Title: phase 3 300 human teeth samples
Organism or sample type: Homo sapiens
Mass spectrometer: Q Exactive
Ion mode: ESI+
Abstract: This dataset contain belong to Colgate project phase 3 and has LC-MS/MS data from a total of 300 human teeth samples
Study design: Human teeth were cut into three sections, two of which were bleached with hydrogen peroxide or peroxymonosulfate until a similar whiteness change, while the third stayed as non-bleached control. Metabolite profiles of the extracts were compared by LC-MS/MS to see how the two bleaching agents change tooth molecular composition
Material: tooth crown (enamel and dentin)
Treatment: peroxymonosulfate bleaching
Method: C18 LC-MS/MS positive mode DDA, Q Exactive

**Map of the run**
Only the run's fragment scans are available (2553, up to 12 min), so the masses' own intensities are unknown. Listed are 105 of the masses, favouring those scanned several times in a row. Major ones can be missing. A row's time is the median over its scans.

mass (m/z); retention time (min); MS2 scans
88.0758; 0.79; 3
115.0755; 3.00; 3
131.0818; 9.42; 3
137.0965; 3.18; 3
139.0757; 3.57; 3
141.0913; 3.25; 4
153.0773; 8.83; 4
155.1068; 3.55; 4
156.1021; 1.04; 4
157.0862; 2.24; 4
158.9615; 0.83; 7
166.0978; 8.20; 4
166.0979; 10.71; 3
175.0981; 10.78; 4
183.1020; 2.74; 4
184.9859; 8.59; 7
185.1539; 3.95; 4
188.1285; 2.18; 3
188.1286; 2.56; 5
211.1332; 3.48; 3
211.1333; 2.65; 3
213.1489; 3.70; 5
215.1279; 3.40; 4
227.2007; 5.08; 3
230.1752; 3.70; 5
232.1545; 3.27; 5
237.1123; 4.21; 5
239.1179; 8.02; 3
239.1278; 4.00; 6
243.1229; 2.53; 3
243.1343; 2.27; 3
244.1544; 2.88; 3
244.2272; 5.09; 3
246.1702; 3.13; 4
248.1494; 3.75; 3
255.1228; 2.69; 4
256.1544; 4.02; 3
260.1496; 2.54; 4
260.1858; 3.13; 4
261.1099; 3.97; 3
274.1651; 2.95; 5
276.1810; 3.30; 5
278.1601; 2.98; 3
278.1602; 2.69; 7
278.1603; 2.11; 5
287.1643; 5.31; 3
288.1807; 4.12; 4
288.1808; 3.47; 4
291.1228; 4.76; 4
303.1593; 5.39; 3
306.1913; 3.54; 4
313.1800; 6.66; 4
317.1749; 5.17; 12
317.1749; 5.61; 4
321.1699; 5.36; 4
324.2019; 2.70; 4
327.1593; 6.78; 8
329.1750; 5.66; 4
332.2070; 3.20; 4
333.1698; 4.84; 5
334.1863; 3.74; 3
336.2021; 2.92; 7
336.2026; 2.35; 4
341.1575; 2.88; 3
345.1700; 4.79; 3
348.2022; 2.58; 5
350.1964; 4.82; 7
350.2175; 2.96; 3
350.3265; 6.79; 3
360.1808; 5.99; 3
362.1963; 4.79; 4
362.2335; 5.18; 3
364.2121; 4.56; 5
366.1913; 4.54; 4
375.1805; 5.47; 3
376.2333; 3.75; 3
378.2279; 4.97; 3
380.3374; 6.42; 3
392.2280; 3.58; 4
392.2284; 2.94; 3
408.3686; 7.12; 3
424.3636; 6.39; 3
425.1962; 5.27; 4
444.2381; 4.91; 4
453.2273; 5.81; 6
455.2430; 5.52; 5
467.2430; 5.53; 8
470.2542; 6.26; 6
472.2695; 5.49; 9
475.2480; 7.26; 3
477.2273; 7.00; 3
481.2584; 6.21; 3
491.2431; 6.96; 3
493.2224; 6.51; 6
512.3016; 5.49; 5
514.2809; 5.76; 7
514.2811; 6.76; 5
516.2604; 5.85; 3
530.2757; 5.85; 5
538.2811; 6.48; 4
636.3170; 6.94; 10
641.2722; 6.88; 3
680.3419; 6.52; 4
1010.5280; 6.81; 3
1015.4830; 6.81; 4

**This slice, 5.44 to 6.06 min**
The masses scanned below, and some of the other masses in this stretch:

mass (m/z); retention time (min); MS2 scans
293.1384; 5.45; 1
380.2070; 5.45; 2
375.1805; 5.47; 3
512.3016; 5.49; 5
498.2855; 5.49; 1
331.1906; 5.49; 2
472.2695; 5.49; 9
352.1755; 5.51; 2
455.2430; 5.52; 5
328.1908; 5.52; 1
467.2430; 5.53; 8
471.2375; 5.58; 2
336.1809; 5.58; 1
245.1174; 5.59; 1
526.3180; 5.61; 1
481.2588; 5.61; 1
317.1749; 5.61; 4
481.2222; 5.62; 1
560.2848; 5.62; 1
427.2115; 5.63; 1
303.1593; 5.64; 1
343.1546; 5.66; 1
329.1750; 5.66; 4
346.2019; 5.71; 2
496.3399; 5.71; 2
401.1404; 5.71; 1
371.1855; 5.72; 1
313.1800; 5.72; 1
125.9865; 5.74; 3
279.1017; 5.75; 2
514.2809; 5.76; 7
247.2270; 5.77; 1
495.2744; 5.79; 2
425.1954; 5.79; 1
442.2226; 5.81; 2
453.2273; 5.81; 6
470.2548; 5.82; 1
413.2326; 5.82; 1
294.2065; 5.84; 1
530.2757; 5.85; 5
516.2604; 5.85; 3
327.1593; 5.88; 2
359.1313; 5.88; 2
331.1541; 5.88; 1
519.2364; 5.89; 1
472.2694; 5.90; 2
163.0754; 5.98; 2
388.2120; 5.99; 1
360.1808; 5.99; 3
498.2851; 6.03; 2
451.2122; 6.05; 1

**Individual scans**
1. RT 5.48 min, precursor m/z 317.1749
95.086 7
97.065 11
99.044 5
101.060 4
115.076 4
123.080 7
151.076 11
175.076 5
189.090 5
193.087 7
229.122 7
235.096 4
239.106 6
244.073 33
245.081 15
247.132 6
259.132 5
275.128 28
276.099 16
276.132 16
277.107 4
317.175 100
Ion formula probably C19H25O4+.
Fragment ions:
- 95.086 C7H11+
- 97.065 C6H9O+
- 99.044 C5H7O2+
- 101.060 C5H9O2+
- 115.076 C6H11O2+
- 151.076 C9H11O2+
- 175.076 C11H11O2+
- 193.087 C11H13O3+
- 229.122 C15H17O2+ loss of C4H8O2
- 235.096 C13H15O4+ loss of C6H10
- 239.106 C16H15O2+
- 245.081 C14H13O4+ loss of C5H12
- 247.132 C15H19O3+ loss of C4H6O
- 275.128 C16H19O4+ loss of C3H6
- 317.175 precursor

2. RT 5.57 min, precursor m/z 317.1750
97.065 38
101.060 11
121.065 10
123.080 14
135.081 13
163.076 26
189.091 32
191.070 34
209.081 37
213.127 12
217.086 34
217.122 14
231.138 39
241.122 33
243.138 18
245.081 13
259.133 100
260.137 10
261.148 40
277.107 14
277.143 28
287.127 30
The ion is C19H25O4+.
Fragment ions:
- 97.065 C6H9O+
- 101.060 C5H9O2+
- 121.065 C8H9O+
- 135.081 C9H11O+
- 163.076 C10H11O2+
- 189.091 C12H13O2+
- 191.070 C11H11O3+
- 209.081 C11H13O4+
- 213.127 C15H17O+
- 217.086 C13H13O3+
- 217.122 C14H17O2+
- 231.138 C15H19O2+ loss of C4H6O2
- 241.122 C16H17O2+ loss of C3H8O2
- 243.138 C16H19O2+ loss of C3H6O2
- 245.081 C14H13O4+ loss of C5H12
- 259.133 C16H19O3+ loss of C3H6O
- 261.148 C16H21O3+ loss of C3H4O
- 277.143 C16H21O4+ loss of C3H4
- 287.127 C17H19O4+ loss of C2H6

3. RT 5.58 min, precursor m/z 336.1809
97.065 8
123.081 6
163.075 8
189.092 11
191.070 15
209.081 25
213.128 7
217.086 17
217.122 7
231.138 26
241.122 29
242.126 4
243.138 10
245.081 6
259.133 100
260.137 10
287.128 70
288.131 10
Likely formula C18H22O5 ([M+NH4]+, ion C18H26NO5+).
Fragment ions:
- 97.065 C6H9O+
- 163.075 C10H11O2+
- 189.092 C12H13O2+
- 191.070 C11H11O3+
- 209.081 C11H13O4+
- 213.128 C15H17O+
- 217.086 C13H13O3+
- 217.122 C14H17O2+
- 231.138 C15H19O2+
- 241.122 C16H17O2+
- 243.138 C16H19O2+ loss of C2H7NO3
- 259.133 C16H19O3+ loss of C2H7NO2
- 287.128 C17H19O4+

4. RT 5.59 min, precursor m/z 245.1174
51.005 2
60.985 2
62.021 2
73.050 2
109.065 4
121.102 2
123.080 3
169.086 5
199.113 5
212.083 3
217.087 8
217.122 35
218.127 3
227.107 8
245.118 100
The ion is C15H17O3+.
Fragment ions:
- 109.065 C7H9O+
- 121.102 C9H13+
- 169.086 C9H13O3+ loss of C6H4
- 199.113 C14H15O+ loss of CH2O2
- 217.087 C13H13O3+ loss of C2H4
- 217.122 C14H17O2+ loss of CO
- 227.107 C15H15O2+ loss of H2O
- 245.118 precursor

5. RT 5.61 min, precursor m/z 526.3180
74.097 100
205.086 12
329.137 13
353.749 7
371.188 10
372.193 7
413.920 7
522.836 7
Fragments with one fitting formula: 74.097 C4H12N+. Formula candidates: C31H44NO6+, score 0.32. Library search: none.

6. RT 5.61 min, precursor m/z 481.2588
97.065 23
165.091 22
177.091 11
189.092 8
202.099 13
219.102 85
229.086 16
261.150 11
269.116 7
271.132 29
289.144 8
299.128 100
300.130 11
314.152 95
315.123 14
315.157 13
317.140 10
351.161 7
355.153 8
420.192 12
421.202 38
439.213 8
Precursor ion composition C29H37O6+; no structure assigned.
Fragment ions:
- 97.065 C6H9O+
- 165.091 C10H13O2+
- 177.091 C11H13O2+
- 189.092 C12H13O2+
- 202.099 C13H14O2+•
- 219.102 C13H15O3+
- 229.086 C14H13O3+
- 261.150 C16H21O3+
- 271.132 C17H19O3+
- 289.144 C17H21O4+
- 299.128 C18H19O4+
- 314.152 C19H22O4+•
- 315.123 C18H19O5+
- 317.140 C18H21O5+
- 351.161 C22H23O4+
- 355.153 C21H23O5+
- 420.192 C26H28O5+•
- 421.202 C26H29O5+ loss of C3H8O
- 439.213 C26H31O6+ loss of C3H6

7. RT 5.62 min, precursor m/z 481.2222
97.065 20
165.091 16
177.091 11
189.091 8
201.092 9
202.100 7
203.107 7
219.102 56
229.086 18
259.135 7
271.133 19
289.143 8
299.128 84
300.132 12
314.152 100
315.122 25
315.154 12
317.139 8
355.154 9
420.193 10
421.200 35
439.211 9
Precursor ion composition C28H33O7+; no structure assigned.
Fragment ions:
- 97.065 C6H9O+
- 165.091 C10H13O2+
- 177.091 C11H13O2+
- 189.091 C12H13O2+
- 201.092 C13H13O2+
- 203.107 C13H15O2+
- 219.102 C13H15O3+
- 229.086 C14H13O3+
- 259.135 C16H19O3+
- 271.133 C17H19O3+
- 289.143 C17H21O4+
- 299.128 C18H19O4+
- 314.152 C19H22O4+•
- 315.122 C18H19O5+
- 317.139 C18H21O5+
- 355.154 C21H23O5+
- 421.200 C26H29O5+ loss of C2H4O2
- 439.211 C26H31O6+ loss of C2H2O

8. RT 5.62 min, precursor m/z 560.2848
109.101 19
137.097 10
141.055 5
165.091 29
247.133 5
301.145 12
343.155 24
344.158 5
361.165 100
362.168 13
Fragments with one fitting formula: 137.097 C9H13O+, 109.101 C8H13+. No formula scored well. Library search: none.

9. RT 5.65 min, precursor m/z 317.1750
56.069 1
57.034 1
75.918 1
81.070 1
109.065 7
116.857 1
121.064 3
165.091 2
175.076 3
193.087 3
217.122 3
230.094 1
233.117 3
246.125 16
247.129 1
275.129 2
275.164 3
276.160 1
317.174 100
Likely formula C19H24O4 ([M+H]+, ion C19H25O4+).
Fragment ions:
- 57.034 C3H5O+
- 81.070 C6H9+
- 109.065 C7H9O+
- 121.064 C8H9O+
- 165.091 C10H13O2+
- 175.076 C11H11O2+
- 193.087 C11H13O3+
- 217.122 C14H17O2+
- 233.117 C14H17O3+ loss of C5H8O
- 246.125 C15H18O3+•
- 275.129 C16H19O4+ loss of C3H6
- 275.164 C17H23O3+ loss of C2H2O
- 317.174 precursor

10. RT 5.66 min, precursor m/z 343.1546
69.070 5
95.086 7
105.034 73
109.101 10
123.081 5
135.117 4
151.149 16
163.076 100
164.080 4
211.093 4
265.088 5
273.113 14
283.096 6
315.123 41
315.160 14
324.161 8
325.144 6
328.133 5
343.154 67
The ion is C20H23O5+. Likely class: Benzene and substituted derivatives.
Fragment ions:
- 69.070 C5H9+
- 95.086 C7H11+
- 105.034 C7H5O+
- 109.101 C8H13+
- 135.117 C10H15+
- 163.076 C10H11O2+
- 265.088 C17H13O3+
- 273.113 C16H17O4+ loss of C4H6O
- 283.096 C17H15O4+ loss of C3H8O
- 315.123 C18H19O5+ loss of C2H4
- 315.160 C19H23O4+ loss of CO
- 325.144 C20H21O4+ loss of H2O
- 343.154 precursor

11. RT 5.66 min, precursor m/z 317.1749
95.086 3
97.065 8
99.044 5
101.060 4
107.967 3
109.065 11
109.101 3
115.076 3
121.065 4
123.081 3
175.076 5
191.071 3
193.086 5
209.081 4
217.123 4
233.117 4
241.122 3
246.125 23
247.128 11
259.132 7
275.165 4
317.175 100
The ion is C19H25O4+.
Fragment ions:
- 95.086 C7H11+
- 97.065 C6H9O+
- 99.044 C5H7O2+
- 101.060 C5H9O2+
- 109.065 C7H9O+
- 109.101 C8H13+
- 115.076 C6H11O2+
- 121.065 C8H9O+
- 175.076 C11H11O2+
- 191.071 C11H11O3+
- 193.086 C11H13O3+
- 209.081 C11H13O4+
- 217.123 C14H17O2+
- 233.117 C14H17O3+ loss of C5H8O
- 241.122 C16H17O2+ loss of C3H8O2
- 246.125 C15H18O3+•
- 259.132 C16H19O3+ loss of C3H6O
- 275.165 C17H23O3+ loss of C2H2O
- 317.175 precursor

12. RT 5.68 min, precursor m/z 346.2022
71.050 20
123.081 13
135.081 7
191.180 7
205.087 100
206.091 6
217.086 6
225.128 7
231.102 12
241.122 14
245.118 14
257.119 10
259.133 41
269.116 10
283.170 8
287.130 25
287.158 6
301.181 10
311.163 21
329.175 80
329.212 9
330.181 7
Likely formula C20H24O4 ([M+NH4]+, ion C20H28NO4+).
Fragment ions:
- 71.050 C4H7O+
- 135.081 C9H11O+
- 191.180 C14H23+
- 205.087 C12H13O3+
- 217.086 C13H13O3+
- 225.128 C16H17O+
- 231.102 C14H15O3+
- 241.122 C16H17O2+
- 245.118 C15H17O3+
- 257.119 C16H17O3+ loss of C4H11NO
- 259.133 C16H19O3+ loss of C4H9NO
- 269.116 C17H17O3+
- 283.170 C19H23O2+ loss of CH5NO2
- 301.181 C19H25O3+ loss of CH3NO
- 311.163 C20H23O3+ loss of H2O + NH3
- 329.175 C20H25O4+ loss of NH3

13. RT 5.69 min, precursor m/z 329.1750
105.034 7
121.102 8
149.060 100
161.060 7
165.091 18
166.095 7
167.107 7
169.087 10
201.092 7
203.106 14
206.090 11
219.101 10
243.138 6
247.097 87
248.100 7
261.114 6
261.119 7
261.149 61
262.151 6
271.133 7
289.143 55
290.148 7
Elutes with scan 12, and together they fit one molecule, C20H24O4, as [M+NH4]+ there and [M+H]+ here. That would make the ion C20H25O4+.
Fragment ions:
- 105.034 C7H5O+
- 121.102 C9H13+
- 149.060 C9H9O2+
- 161.060 C10H9O2+
- 165.091 C10H13O2+
- 167.107 C10H15O2+
- 169.087 C9H13O3+
- 201.092 C13H13O2+
- 219.101 C13H15O3+
- 243.138 C16H19O2+ loss of C4H6O2
- 247.097 C14H15O4+ loss of C6H10
- 261.114 C15H17O4+ loss of C5H8
- 261.149 C16H21O3+ loss of C4H4O
- 271.133 C17H19O3+ loss of C3H6O
- 289.143 C17H21O4+ loss of C3H4

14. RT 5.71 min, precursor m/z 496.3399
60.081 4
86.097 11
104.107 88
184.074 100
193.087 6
LPC 16:0, C24H50NO7P, [M+H]+; lysophosphatidylcholine by its class-specific fragments.
Fragment ions:
- 60.081 C3H10N+
- 86.097 C5H12N+
- 104.107 C5H14NO+
- 184.074 C5H15NO4P+
- 193.087 C11H13O3+

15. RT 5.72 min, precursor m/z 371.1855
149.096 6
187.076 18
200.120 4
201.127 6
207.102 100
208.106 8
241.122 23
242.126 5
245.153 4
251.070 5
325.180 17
The ion is C22H27O5+.
Fragment ions:
- 149.096 C10H13O+
- 187.076 C12H11O2+
- 201.127 C14H17O+
- 207.102 C12H15O3+
- 241.122 C16H17O2+
- 245.153 C16H21O2+
- 325.180 C21H25O3+ loss of CH2O2

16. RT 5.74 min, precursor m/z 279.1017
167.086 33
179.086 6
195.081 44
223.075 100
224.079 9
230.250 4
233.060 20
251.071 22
The ion is C18H15O3+.
Fragment ions:
- 167.086 C13H11+
- 179.086 C14H11+
- 195.081 C14H11O+ loss of C4H4O2
- 223.075 C15H11O2+ loss of C3H4O
- 233.060 C16H9O2+ loss of C2H6O
- 251.071 C16H11O3+ loss of C2H4

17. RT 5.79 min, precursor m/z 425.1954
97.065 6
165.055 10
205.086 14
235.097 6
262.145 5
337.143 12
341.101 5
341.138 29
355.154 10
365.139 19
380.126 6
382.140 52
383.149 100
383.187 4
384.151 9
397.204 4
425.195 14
Ion formula probably C25H29O6+.
Fragment ions:
- 97.065 C6H9O+
- 165.055 C9H9O3+
- 205.086 C12H13O3+
- 235.097 C13H15O4+
- 337.143 C21H21O4+ loss of C4H8O2
- 341.101 C19H17O6+ loss of C6H12
- 341.138 C20H21O5+ loss of C5H8O
- 355.154 C21H23O5+ loss of C4H6O
- 365.139 C22H21O5+ loss of C3H8O
- 382.140 C22H22O6+•
- 383.149 C22H23O6+ loss of C3H6
- 383.187 C23H27O5+ loss of C2H2O
- 425.195 precursor

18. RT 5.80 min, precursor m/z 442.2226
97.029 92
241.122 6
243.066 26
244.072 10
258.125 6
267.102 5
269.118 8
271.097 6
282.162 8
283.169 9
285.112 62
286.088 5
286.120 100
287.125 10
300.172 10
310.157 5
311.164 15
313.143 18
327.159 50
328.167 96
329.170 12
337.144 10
Likely formula C25H28O6 ([M+NH4]+, ion C25H32NO6+).
Fragment ions:
- 97.029 C5H5O2+
- 241.122 C16H17O2+
- 243.066 C14H11O4+
- 244.072 C14H12O4+•
- 267.102 C17H15O3+
- 269.118 C17H17O3+
- 271.097 C16H15O4+
- 283.169 C19H23O2+
- 285.112 C17H17O4+
- 286.120 C17H18O4+•
- 300.172 C19H24O3+•
- 311.164 C20H23O3+
- 313.143 C19H21O4+
- 327.159 C20H23O4+
- 328.167 C20H24O4+•
- 337.144 C21H21O4+

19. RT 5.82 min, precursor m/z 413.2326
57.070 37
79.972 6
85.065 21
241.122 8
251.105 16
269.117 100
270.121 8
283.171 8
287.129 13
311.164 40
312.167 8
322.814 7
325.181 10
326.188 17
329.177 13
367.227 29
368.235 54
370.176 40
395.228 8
The ion is C25H33O5+.
Fragment ions:
- 57.070 C4H9+
- 85.065 C5H9O+
- 241.122 C16H17O2+
- 269.117 C17H17O3+
- 283.171 C19H23O2+
- 287.129 C17H19O4+
- 311.164 C20H23O3+
- 325.181 C21H25O3+ loss of C4H8O2
- 326.188 C21H26O3+•
- 329.177 C20H25O4+ loss of C5H8O
- 367.227 C24H31O3+ loss of CH2O2
- 368.235 C24H32O3+•
- 370.176 C22H26O5+•

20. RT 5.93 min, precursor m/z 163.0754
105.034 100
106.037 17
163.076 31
The ion is C10H11O2+. May be an in-source fragment.
Fragment ions:
- 105.034 C7H5O+ loss of C3H6O
- 163.076 precursor

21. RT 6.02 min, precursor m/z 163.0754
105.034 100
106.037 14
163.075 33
The ion is C10H11O2+. May be an in-source fragment.
Fragment ions:
- 105.034 C7H5O+ loss of C3H6O
- 163.075 precursor

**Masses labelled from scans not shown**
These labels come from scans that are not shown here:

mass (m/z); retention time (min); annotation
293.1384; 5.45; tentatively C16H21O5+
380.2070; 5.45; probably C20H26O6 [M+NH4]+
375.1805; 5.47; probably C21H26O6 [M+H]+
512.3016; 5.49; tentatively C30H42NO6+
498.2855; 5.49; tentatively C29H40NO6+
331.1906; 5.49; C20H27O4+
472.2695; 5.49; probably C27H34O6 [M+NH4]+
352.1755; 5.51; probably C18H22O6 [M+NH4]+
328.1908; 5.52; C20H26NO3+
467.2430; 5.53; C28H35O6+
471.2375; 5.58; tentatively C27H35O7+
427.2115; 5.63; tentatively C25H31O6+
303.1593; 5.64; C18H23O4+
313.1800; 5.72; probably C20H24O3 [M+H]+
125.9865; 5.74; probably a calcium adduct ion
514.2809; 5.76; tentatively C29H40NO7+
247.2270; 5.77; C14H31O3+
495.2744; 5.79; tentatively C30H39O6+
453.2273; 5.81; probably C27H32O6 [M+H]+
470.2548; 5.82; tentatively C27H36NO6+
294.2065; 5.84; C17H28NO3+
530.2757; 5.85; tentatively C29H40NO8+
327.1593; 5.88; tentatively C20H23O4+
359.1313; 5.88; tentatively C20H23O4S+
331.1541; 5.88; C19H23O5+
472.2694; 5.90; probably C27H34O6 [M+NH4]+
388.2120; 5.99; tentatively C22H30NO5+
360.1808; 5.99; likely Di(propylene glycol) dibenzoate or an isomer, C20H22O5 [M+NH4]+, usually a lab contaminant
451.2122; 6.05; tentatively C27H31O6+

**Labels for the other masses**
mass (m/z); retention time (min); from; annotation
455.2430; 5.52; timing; probably [M+H]+ of the molecule that gives 472.2695 (C27H34O6)
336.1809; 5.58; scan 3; probably C18H22O5 [M+NH4]+
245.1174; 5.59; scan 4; C15H17O3+
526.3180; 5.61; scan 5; not assigned
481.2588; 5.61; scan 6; C29H37O6+
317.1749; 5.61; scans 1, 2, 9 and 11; probably C19H24O4 [M+H]+
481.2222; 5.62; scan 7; C28H33O7+
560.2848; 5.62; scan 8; not assigned
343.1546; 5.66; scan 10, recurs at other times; C20H23O5+ (perhaps background, or a peak's tail)
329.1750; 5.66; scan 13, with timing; probably [M+H]+ of the molecule that gives 346.2019 (C20H24O4)
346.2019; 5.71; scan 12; probably C20H24O4 [M+NH4]+
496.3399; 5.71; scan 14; LPC 16:0, C24H50NO7P [M+H]+
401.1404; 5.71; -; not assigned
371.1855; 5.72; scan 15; C22H27O5+
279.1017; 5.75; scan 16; C18H15O3+
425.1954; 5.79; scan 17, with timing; probably [M+H]+ of the molecule that gives 442.2226 (C25H28O6)
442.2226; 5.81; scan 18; probably C25H28O6 [M+NH4]+
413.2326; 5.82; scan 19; C25H33O5+
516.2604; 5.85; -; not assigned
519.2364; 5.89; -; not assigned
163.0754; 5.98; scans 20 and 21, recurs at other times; C10H11O2+ (perhaps background, or a peak's tail)
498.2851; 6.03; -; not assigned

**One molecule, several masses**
- At 5.49 min, 2 masses probably come from one molecule, C27H34O6: 472.2695 [M+NH4]+ and 455.2430 [M+H]+.
- At 5.71 min, 2 masses probably come from one molecule, C20H24O4: 346.2019 [M+NH4]+ and 329.1750 [M+H]+.
- At 5.81 min, 2 masses probably come from one molecule, C25H28O6: 442.2226 [M+NH4]+ and 425.1954 [M+H]+.